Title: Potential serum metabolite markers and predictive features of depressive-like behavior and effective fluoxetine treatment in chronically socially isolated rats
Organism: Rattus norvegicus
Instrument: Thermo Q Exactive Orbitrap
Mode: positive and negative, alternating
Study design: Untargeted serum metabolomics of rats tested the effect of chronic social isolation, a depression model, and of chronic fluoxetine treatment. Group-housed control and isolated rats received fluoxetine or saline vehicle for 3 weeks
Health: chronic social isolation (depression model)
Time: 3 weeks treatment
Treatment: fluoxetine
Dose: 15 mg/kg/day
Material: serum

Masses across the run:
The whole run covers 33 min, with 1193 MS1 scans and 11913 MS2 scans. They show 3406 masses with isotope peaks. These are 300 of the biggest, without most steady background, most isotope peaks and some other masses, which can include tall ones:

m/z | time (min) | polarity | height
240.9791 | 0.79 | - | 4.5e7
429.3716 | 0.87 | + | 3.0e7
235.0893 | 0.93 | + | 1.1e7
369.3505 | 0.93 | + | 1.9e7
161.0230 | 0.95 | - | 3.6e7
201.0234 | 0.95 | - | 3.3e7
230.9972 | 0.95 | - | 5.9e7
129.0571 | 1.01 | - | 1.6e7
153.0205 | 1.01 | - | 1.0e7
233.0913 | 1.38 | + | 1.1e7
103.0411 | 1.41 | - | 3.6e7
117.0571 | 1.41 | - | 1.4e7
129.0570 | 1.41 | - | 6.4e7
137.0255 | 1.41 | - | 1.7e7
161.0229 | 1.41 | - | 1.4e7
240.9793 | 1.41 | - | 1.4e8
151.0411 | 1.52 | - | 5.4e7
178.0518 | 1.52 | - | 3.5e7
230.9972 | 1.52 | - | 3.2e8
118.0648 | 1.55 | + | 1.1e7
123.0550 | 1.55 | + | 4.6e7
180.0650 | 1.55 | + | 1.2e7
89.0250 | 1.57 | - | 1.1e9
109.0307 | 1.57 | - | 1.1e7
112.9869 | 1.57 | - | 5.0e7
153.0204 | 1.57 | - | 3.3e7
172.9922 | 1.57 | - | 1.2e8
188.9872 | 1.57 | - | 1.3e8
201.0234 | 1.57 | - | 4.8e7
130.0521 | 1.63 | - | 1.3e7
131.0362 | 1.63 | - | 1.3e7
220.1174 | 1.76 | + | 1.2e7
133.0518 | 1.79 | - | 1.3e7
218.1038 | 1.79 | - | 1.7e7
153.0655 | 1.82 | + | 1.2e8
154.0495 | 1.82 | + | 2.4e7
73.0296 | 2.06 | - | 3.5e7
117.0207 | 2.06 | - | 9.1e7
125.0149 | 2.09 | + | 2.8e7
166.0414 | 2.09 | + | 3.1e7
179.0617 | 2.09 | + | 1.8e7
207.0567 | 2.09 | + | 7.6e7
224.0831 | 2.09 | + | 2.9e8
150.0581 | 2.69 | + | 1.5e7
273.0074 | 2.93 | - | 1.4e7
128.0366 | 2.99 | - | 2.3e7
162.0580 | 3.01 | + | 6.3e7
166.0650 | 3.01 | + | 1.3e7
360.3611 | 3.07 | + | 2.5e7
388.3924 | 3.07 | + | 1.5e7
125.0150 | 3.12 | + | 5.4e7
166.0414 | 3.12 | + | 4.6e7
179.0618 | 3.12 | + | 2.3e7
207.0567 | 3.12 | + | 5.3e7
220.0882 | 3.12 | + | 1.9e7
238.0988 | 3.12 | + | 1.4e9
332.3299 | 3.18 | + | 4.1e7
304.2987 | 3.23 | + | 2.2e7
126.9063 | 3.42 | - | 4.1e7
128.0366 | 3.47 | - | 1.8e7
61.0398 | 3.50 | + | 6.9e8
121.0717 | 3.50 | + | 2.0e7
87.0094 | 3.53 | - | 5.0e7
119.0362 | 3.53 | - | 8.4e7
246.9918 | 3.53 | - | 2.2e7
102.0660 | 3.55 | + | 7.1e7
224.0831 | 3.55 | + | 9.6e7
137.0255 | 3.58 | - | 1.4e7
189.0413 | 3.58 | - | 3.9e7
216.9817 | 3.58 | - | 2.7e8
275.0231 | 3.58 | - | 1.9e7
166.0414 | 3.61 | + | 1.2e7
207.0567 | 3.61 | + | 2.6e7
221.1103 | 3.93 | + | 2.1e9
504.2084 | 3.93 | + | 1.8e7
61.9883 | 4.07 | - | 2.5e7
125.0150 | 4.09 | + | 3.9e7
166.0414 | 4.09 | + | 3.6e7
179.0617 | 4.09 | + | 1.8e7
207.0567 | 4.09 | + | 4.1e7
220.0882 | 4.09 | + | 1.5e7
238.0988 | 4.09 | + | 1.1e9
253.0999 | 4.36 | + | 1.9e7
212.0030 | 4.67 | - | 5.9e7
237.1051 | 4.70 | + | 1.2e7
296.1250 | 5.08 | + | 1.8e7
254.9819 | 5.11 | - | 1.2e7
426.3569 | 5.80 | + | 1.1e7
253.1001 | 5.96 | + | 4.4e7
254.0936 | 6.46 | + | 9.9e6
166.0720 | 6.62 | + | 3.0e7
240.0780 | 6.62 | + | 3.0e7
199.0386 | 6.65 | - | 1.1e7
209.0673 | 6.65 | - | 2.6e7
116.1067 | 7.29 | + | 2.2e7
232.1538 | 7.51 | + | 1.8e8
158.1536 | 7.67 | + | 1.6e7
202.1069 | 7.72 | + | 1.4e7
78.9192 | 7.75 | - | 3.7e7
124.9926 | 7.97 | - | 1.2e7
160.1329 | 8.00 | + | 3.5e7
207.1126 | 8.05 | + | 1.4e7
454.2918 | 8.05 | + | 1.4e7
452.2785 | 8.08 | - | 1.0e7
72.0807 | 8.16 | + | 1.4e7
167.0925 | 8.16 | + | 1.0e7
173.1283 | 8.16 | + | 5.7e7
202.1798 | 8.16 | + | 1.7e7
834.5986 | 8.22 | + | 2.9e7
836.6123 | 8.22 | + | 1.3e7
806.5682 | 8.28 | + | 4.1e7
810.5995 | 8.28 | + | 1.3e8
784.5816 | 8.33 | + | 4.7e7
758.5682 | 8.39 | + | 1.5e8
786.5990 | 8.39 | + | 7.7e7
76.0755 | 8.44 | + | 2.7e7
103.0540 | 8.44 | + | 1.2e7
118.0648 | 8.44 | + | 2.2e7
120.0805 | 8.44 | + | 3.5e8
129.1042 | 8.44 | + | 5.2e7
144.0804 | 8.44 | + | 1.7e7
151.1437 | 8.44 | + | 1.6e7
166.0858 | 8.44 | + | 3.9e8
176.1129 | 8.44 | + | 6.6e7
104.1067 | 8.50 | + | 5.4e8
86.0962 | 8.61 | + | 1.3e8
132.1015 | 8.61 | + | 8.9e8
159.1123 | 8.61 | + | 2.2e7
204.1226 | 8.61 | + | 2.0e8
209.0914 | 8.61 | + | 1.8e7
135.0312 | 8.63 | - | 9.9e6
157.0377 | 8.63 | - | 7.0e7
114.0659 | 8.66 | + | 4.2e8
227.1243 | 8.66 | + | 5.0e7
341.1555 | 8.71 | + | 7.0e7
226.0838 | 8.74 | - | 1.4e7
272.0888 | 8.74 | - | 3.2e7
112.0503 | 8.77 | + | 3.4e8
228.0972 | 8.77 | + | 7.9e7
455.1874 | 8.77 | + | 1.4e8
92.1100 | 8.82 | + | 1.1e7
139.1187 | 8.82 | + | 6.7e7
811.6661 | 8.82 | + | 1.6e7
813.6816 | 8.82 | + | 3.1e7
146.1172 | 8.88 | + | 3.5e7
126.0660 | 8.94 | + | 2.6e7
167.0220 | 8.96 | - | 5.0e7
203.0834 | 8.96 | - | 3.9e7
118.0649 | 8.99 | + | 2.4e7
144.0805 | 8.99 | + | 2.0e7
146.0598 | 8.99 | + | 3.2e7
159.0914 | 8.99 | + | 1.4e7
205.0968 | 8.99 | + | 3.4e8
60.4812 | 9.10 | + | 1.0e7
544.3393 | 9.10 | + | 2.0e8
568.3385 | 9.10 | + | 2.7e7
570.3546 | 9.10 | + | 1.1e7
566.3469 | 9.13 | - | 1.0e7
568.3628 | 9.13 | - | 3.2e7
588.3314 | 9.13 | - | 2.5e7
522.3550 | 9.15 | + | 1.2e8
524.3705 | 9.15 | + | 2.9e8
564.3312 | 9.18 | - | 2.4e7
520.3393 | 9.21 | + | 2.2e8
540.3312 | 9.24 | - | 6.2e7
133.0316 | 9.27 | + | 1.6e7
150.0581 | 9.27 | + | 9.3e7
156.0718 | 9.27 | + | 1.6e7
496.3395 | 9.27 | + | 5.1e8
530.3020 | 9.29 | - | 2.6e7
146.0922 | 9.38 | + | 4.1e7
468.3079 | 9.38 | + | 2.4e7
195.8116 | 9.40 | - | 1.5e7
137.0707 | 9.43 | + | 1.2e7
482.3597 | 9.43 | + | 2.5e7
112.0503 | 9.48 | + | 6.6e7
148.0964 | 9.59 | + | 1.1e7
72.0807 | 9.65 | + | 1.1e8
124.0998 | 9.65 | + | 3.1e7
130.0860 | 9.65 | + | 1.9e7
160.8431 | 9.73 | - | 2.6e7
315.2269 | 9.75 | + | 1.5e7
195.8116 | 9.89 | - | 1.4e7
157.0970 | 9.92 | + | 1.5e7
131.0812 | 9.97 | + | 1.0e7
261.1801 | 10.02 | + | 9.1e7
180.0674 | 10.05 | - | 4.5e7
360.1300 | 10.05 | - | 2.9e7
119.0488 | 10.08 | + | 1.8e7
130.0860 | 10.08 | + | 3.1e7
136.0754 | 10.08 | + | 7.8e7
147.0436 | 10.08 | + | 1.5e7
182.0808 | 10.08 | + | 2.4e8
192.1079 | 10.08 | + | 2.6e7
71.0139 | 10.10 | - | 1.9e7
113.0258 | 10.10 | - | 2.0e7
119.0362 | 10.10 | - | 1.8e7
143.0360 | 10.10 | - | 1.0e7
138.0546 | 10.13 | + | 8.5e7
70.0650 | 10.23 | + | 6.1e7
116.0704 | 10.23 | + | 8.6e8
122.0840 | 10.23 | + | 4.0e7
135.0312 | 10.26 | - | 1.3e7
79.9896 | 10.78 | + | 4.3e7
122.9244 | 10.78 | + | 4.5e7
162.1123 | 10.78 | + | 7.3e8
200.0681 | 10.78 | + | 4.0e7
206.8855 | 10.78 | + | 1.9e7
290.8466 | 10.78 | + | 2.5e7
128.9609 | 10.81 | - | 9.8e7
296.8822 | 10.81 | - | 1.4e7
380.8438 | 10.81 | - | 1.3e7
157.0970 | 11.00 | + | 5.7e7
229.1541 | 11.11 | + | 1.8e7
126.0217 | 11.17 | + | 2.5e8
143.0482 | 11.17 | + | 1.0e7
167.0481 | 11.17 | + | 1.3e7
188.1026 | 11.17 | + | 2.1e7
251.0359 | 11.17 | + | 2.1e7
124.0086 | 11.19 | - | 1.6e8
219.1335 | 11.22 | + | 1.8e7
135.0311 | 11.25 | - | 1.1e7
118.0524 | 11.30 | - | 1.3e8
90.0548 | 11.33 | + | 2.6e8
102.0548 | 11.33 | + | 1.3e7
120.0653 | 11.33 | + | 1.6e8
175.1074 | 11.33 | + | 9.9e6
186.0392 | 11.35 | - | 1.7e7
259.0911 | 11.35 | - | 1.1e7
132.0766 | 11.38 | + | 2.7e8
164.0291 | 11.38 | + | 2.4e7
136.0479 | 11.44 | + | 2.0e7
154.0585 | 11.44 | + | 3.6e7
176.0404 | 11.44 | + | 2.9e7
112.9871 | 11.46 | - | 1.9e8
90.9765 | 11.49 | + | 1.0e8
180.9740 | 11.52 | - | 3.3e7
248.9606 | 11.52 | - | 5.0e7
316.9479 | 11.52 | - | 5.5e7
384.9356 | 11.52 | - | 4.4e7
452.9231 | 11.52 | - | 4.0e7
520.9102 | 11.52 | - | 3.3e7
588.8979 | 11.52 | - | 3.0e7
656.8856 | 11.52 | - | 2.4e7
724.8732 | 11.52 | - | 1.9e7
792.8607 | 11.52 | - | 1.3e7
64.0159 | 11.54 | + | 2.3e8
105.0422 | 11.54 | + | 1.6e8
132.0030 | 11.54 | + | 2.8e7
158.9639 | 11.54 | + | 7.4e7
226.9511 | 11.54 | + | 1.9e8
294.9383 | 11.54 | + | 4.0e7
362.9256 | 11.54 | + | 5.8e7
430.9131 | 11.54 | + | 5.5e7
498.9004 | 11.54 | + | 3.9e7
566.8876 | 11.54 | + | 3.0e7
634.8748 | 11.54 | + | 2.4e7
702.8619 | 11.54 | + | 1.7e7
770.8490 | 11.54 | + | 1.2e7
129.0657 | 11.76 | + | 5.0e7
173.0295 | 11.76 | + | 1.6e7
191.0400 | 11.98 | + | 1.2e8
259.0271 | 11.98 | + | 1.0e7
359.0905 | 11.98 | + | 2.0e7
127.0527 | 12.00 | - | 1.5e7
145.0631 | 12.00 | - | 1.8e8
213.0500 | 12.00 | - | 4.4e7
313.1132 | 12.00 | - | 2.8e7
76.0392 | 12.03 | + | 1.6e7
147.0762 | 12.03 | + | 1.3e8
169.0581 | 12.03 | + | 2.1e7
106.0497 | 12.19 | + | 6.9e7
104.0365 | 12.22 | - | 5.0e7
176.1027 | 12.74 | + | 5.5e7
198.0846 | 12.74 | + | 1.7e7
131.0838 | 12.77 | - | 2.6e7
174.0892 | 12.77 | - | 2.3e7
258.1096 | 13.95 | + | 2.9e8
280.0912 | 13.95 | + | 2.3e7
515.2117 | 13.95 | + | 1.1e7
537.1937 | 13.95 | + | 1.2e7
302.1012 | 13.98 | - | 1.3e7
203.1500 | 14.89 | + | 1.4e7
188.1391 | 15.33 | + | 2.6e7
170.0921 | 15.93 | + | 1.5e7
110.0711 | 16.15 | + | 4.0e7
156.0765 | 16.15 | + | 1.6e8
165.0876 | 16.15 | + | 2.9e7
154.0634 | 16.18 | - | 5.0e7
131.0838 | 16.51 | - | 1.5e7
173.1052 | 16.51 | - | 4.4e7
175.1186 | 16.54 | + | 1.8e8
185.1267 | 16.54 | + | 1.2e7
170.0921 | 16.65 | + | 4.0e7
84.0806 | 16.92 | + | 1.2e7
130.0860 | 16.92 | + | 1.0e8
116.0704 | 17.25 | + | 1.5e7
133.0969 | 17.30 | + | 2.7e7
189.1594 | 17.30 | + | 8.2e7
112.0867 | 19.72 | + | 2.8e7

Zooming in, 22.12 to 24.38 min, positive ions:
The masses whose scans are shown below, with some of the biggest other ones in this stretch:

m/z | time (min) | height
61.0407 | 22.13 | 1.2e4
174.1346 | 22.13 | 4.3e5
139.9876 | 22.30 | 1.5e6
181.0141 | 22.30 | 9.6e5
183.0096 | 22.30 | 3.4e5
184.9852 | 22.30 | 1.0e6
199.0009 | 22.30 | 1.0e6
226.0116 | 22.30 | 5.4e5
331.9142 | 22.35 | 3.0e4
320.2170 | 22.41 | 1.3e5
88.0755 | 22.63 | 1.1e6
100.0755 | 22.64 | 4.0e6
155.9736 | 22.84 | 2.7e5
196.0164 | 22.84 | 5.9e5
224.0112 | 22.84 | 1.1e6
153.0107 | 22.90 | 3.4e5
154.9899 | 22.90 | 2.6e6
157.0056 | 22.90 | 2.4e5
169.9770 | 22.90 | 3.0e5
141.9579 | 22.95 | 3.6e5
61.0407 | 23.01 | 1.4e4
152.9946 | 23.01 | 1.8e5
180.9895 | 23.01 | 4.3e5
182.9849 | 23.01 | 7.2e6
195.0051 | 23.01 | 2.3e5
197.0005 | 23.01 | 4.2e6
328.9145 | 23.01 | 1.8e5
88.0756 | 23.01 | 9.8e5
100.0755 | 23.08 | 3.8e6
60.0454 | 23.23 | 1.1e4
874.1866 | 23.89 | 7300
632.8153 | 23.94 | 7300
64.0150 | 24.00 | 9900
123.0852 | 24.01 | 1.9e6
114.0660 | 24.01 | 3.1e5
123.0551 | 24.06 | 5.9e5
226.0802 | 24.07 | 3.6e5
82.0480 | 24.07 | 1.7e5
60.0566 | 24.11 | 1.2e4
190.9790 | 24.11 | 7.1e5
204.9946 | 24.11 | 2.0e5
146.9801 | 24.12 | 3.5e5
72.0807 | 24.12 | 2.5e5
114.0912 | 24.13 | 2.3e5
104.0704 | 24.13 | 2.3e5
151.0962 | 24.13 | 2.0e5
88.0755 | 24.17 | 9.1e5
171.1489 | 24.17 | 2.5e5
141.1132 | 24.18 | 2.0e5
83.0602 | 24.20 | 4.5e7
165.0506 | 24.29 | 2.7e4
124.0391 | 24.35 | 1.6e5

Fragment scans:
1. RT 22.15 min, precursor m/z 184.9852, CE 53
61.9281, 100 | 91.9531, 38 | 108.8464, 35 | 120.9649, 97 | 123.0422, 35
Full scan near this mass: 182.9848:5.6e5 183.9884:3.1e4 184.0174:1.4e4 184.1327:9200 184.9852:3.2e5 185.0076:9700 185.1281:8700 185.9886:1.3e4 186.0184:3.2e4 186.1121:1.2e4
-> Likely inorganic or metal-containing ion. Estimated probability 0.65.

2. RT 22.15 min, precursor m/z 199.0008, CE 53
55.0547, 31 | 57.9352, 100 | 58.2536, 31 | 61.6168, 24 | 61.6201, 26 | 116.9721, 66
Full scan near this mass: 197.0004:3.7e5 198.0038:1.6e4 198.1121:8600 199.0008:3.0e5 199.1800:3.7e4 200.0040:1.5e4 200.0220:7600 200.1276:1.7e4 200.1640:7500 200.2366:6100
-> Likely inorganic or metal-containing ion. A better scan would help confirm this. Estimated probability 0.78.

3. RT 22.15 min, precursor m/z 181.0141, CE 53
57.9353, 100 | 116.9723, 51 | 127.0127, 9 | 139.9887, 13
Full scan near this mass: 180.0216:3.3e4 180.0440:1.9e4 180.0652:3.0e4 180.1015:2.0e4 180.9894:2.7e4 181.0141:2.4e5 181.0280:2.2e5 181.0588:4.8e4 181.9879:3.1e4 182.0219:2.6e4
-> Likely inorganic or metal-containing ion. Estimated probability 0.80. The spectrum may be mixed.

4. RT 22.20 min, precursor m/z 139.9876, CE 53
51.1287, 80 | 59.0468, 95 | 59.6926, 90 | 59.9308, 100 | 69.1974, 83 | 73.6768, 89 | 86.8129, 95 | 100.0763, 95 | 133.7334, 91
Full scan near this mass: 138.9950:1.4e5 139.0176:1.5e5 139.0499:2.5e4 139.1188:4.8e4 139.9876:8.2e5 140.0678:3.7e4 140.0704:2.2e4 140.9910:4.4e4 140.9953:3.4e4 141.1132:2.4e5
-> Likely inorganic or metal-containing ion. A better scan would help confirm this. Estimated probability 0.78.

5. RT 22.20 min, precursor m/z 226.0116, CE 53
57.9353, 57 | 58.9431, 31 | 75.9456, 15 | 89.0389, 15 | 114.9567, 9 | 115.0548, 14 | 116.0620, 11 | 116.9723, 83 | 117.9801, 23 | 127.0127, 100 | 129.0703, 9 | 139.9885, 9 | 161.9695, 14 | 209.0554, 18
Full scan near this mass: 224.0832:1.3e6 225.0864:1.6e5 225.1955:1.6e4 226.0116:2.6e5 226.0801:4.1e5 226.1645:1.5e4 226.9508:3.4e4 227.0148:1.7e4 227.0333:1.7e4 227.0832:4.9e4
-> Likely inorganic or metal-containing ion. Estimated probability 0.80. The spectrum may be mixed.

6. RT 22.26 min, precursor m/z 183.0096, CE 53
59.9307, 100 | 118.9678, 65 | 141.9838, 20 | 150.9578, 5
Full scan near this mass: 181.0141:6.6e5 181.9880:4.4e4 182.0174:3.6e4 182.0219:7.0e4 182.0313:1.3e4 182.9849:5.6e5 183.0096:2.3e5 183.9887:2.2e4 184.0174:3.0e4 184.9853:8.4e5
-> Likely inorganic or metal-containing ion. Estimated probability 0.80. The spectrum may be mixed.

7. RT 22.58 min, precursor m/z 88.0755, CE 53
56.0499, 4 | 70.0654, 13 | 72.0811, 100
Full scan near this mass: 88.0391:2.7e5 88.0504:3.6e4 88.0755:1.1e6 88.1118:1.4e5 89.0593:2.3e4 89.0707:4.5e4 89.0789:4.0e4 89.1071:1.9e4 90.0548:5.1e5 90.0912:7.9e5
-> Likely formula C4H9NO ([M+H]+, ion C4H10NO+).

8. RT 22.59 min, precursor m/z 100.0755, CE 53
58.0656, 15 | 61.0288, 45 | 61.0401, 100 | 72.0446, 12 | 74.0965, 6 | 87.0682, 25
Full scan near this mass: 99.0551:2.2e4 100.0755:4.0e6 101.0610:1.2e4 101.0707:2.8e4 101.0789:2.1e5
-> Composition C5H10NO+; not identified further. Some main peaks are unassigned, so the spectrum may be mixed.

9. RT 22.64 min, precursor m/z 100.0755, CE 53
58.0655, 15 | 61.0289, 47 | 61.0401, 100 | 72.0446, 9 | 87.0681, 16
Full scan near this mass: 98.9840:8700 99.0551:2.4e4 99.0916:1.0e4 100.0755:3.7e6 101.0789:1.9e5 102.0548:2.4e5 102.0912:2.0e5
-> Composition C5H10NO+; not identified further. A better scan would help confirm this. Some main peaks are unassigned, so the spectrum may be mixed.

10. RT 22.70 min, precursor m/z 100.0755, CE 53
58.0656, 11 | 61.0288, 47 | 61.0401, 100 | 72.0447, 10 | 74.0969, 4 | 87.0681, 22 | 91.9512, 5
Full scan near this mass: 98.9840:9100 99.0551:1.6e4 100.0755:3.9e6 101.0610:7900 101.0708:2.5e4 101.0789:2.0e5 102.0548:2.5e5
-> Composition C5H10NO+; not identified further. A better scan would help confirm this. Some main peaks are unassigned, so the spectrum may be mixed.

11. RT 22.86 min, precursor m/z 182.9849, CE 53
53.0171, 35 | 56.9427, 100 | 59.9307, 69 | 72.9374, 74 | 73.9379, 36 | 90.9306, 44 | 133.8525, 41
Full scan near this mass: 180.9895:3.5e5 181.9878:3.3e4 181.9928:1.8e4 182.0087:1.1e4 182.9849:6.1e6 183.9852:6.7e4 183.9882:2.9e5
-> Likely inorganic or metal-containing ion. A better scan would help confirm this. Estimated probability 0.78.

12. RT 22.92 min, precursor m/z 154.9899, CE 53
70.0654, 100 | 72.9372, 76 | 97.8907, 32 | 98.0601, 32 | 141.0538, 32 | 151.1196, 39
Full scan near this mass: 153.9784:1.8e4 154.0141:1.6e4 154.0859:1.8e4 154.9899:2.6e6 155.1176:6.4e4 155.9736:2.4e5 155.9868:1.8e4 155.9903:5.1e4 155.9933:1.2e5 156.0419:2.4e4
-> Likely inorganic or metal-containing ion. A better scan would help confirm this. Estimated probability 0.78.

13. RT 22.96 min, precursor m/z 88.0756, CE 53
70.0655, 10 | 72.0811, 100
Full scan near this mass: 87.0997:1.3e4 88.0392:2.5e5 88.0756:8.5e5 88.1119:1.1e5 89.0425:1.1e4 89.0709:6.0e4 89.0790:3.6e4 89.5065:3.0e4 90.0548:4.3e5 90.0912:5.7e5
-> Likely formula C4H9NO ([M+H]+, ion C4H10NO+).

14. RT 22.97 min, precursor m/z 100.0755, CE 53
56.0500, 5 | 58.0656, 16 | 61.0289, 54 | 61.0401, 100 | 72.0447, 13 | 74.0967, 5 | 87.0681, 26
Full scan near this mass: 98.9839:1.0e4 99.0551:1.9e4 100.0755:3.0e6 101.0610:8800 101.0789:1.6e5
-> Composition C5H10NO+; not identified further. Some main peaks are unassigned, so the spectrum may be mixed.

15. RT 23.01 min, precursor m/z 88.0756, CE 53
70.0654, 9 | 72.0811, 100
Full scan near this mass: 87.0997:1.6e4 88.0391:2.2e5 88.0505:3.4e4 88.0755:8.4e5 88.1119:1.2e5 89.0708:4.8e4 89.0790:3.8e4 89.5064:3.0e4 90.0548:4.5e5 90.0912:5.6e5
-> Composition C4H10NO+; not identified further.

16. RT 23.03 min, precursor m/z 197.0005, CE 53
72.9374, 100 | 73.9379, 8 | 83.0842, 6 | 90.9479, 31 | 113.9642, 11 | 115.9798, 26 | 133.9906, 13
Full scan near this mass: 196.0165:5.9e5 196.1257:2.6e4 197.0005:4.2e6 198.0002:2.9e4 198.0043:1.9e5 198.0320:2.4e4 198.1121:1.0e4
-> Likely inorganic or metal-containing ion. Estimated probability 0.80.

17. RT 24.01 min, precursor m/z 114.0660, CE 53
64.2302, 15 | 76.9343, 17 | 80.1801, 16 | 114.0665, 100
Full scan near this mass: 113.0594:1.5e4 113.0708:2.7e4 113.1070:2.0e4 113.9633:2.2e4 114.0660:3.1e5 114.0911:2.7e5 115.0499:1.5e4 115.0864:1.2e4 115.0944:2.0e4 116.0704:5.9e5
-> Best ion formula, uncertain: C4H8N3O+. A better scan would help confirm this. The spectrum may be mixed.

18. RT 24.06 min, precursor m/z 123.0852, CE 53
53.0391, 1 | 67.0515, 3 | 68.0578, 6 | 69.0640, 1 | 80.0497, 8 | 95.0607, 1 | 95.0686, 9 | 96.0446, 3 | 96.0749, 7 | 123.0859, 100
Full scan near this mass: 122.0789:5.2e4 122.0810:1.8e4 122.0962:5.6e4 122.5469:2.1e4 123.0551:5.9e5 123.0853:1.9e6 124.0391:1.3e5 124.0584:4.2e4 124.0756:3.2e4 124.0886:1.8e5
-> Mass differences fit HCN to 96.0749.

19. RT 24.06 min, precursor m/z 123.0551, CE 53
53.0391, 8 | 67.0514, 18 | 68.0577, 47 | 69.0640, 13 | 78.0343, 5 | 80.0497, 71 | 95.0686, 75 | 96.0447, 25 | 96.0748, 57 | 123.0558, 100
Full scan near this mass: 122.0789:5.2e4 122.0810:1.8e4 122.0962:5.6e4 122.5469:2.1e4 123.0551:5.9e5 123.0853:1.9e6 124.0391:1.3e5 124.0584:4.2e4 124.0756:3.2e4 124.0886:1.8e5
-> Composition C6H7N2O+; not identified further. The spectrum may be mixed.

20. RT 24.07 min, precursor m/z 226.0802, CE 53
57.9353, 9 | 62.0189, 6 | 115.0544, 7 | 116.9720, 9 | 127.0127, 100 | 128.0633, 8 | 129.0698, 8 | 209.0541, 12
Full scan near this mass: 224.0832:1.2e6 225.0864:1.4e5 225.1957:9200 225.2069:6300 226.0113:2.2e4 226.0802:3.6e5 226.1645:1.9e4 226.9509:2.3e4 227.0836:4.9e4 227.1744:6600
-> Composition C12H15ClNO+; not identified further. The selected precursor is its M+2 isotope peak.

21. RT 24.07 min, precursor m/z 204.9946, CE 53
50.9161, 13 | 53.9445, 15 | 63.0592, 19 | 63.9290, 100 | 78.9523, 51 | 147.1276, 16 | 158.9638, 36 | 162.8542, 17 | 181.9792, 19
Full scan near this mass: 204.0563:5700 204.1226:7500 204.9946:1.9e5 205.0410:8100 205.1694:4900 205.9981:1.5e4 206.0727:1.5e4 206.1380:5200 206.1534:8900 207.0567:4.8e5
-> Likely inorganic or metal-containing ion. A better scan would help confirm this. Estimated probability 0.78.

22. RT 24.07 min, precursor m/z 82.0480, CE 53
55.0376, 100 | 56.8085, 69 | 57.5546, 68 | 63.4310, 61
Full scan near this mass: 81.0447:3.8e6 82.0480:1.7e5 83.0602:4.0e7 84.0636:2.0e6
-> Composition C4H5N2+; not identified further. The selected precursor is its M+1 isotope peak.

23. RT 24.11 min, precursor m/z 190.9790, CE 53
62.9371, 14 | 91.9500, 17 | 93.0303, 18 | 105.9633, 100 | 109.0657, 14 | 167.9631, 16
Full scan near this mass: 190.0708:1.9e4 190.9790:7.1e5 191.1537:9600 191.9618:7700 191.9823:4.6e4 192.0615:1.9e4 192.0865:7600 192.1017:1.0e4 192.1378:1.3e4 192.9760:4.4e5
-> Likely inorganic or metal-containing ion. Estimated probability 0.65.

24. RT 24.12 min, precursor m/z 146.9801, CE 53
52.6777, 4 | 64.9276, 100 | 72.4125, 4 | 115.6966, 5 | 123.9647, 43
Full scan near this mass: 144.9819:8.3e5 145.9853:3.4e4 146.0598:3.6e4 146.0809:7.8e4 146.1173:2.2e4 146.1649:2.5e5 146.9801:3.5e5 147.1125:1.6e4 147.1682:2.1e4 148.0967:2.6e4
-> Likely inorganic or metal-containing ion. Estimated probability 0.80.

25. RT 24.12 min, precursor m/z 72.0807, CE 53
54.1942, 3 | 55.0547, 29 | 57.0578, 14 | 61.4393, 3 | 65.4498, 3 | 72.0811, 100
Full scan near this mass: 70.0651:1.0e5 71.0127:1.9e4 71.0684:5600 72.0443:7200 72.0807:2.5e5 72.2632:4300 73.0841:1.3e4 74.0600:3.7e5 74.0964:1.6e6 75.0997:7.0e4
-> Likely formula C4H9N ([M+H]+, ion C4H10N+). Estimated probability 0.92.
Possible structures (probability): 0.13 Pyrrolidine, C1CCNC1 as [M+H]+ | 0.05 1-amino-2-methylpropan-2-ol, CC(C)(O)CN as [M+H-H2O]+ | 0.82 none of these
Peak assignments: 72.0811 C4H10N+ precursor | 55.0547 C4H7+ (loss of NH3)

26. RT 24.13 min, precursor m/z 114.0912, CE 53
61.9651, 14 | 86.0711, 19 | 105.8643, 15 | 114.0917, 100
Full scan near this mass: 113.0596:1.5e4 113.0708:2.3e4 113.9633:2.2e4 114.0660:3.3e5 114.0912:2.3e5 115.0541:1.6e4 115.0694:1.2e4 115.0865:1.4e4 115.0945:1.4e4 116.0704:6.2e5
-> Best ion formula, uncertain: C6H12NO+. The spectrum may be mixed.

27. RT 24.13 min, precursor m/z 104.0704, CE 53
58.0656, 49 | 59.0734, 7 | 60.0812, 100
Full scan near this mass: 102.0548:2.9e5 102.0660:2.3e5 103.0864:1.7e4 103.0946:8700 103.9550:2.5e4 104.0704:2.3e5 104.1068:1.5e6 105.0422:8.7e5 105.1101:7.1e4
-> Likely formula C4H9NO2 ([M+H]+, ion C4H10NO2+). Estimated probability 0.74. The spectrum may be mixed.
Peak assignments: 60.0812 C3H10N+ (loss of CO2) | 58.0656 C3H8N+ (loss of CH2O2)

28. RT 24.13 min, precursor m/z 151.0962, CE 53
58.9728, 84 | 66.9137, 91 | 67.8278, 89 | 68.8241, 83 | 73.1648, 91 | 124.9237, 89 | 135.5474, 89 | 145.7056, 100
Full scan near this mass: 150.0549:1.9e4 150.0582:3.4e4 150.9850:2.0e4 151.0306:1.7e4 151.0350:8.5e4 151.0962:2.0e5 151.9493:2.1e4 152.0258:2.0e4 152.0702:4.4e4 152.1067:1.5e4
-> Likely formula C6H14O4 ([M+H]+, ion C6H15O4+). Some main peaks are unassigned, so the spectrum may be mixed.

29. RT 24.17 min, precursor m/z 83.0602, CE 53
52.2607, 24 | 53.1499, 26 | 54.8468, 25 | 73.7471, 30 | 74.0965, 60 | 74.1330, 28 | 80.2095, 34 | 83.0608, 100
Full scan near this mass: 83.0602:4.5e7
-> Best ion formula, uncertain: C4H7N2+. A better scan would help confirm this. Some main peaks are unassigned, so the spectrum may be mixed.

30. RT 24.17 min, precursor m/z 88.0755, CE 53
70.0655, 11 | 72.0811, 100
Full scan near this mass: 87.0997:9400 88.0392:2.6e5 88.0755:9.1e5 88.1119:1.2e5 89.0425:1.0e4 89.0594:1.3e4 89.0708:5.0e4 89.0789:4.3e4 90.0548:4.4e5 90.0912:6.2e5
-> Likely formula C4H9NO ([M+H]+, ion C4H10NO+).

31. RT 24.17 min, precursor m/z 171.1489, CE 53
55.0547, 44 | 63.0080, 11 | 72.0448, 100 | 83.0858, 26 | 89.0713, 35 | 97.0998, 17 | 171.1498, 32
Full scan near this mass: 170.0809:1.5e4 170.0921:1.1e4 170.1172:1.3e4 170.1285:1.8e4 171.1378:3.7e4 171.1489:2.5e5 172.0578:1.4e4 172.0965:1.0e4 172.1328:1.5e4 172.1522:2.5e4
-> Likely formula C9H18N2O ([M+H]+, ion C9H19N2O+). Estimated probability 0.87.
Possible structures for C9H18N2O [M+H]+ (probability): 0.13 3-Cyclohexyl-1,1-dimethylurea, CN(C)C(=O)NC1CCCCC1 | 0.87 none of these
Peak assignments: 171.1498 C9H19N2O+ precursor | 89.0713 C3H9N2O+ (loss of C6H10) | 83.0858 C6H11+ (loss of C3H8N2O) | 72.0448 C3H6NO+ (loss of C6H13N) | 55.0547 C4H7+ (loss of C5H12N2O)

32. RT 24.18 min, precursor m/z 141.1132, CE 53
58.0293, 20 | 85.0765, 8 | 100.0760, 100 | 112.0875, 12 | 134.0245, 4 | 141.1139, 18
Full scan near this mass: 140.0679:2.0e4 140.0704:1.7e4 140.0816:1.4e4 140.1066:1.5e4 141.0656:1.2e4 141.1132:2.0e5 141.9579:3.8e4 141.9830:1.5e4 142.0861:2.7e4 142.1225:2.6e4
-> Composition C6H13N4+; not identified further. Some main peaks are unassigned, so the spectrum may be mixed.

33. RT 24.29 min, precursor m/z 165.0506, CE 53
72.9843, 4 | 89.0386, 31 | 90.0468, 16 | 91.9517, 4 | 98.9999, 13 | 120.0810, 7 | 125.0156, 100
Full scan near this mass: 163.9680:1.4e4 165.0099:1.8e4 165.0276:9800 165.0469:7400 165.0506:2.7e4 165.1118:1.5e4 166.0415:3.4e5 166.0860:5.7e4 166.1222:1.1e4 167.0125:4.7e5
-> No confident match or formula. The spectrum may be mixed.

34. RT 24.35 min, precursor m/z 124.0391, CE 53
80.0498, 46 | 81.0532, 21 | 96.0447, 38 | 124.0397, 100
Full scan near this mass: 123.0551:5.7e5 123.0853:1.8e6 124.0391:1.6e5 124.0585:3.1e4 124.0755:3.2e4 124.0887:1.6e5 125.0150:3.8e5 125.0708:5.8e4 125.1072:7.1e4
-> Likely formula C6H5NO2 ([M+H]+, ion C6H6NO2+). Estimated probability 0.97. Class: Pyridines and derivatives.
Possible structures for C6H5NO2 [M+H]+ (probability): 0.32 nicotinic acid, O=C(O)c1cccnc1 | 0.18 Isonicotinic acid, O=C(O)c1ccncc1 | 0.50 none of these
Peak assignments: 124.0397 C6H6NO2+ precursor | 96.0447 C5H6NO+ (loss of CO) | 80.0498 C5H6N+ (loss of CO2)

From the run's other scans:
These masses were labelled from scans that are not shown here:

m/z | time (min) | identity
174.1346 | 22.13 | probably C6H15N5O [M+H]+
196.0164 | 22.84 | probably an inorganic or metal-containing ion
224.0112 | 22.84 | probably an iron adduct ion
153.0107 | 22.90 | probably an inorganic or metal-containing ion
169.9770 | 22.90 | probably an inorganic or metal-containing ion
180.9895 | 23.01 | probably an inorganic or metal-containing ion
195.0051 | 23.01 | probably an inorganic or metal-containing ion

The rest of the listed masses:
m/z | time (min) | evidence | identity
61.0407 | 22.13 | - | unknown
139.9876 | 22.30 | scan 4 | probably an inorganic or metal-containing ion
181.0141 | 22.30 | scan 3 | probably an inorganic or metal-containing ion
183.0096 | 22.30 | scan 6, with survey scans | probably an isotope peak of 181.0141
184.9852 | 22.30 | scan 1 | probably an inorganic or metal-containing ion
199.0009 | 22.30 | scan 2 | probably an inorganic or metal-containing ion
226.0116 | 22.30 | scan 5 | probably an inorganic or metal-containing ion
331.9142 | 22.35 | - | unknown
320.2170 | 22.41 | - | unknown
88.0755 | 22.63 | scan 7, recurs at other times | probably C4H9NO [M+H]+ (perhaps background, or a peak's tail)
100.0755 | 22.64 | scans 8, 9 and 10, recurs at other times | probably C5H10NO+ (the spectrum may be mixed) (perhaps background, or a peak's tail)
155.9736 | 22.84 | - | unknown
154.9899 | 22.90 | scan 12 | probably an inorganic or metal-containing ion
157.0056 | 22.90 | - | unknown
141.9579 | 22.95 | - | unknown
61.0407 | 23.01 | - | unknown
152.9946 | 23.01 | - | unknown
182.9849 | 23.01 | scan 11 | probably an inorganic or metal-containing ion
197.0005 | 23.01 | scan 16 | probably an inorganic or metal-containing ion
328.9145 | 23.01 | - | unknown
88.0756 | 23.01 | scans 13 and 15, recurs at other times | probably C4H9NO [M+H]+ (perhaps background, or a peak's tail)
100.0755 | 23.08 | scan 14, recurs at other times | probably C5H10NO+ (the spectrum may be mixed) (perhaps background, or a peak's tail)
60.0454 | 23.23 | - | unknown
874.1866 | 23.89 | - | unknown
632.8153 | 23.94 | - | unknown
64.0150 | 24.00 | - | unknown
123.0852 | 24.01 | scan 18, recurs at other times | unknown (perhaps background, or a peak's tail)
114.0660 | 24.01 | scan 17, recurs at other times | tentatively C4H8N3O+ (the spectrum may be mixed) (perhaps background, or a peak's tail)
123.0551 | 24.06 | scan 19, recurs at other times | probably C6H7N2O+ (the spectrum may be mixed) (perhaps background, or a peak's tail)
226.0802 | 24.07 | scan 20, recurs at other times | perhaps an isotope peak of C12H15ClNO+ (perhaps background, or a peak's tail)
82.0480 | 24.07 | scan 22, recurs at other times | perhaps an isotope peak of C4H5N2+ (perhaps background, or a peak's tail)
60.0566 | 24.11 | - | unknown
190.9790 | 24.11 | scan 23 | probably an inorganic or metal-containing ion
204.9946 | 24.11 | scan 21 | probably an inorganic or metal-containing ion
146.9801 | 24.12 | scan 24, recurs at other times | probably an inorganic or metal-containing ion (perhaps background, or a peak's tail)
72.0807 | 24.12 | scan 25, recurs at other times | probably C4H9N [M+H]+ (perhaps background, or a peak's tail)
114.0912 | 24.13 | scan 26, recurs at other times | tentatively C6H12NO+ (the spectrum may be mixed) (perhaps background, or a peak's tail)
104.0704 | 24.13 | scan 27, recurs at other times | probably C4H9NO2 [M+H]+ (the spectrum may be mixed) (perhaps background, or a peak's tail)
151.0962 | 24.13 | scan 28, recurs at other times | probably C6H14O4 [M+H]+ (the spectrum may be mixed) (perhaps background, or a peak's tail)
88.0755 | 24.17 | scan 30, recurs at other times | probably C4H9NO [M+H]+ (perhaps background, or a peak's tail)
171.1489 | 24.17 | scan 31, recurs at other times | probably C9H18N2O [M+H]+ (perhaps background, or a peak's tail)
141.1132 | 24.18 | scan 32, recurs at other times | probably C6H13N4+ (the spectrum may be mixed) (perhaps background, or a peak's tail)
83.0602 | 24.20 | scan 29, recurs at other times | tentatively C4H7N2+ (the spectrum may be mixed) (perhaps background, or a peak's tail)
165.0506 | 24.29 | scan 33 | unknown
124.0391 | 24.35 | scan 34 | probably C6H5NO2 [M+H]+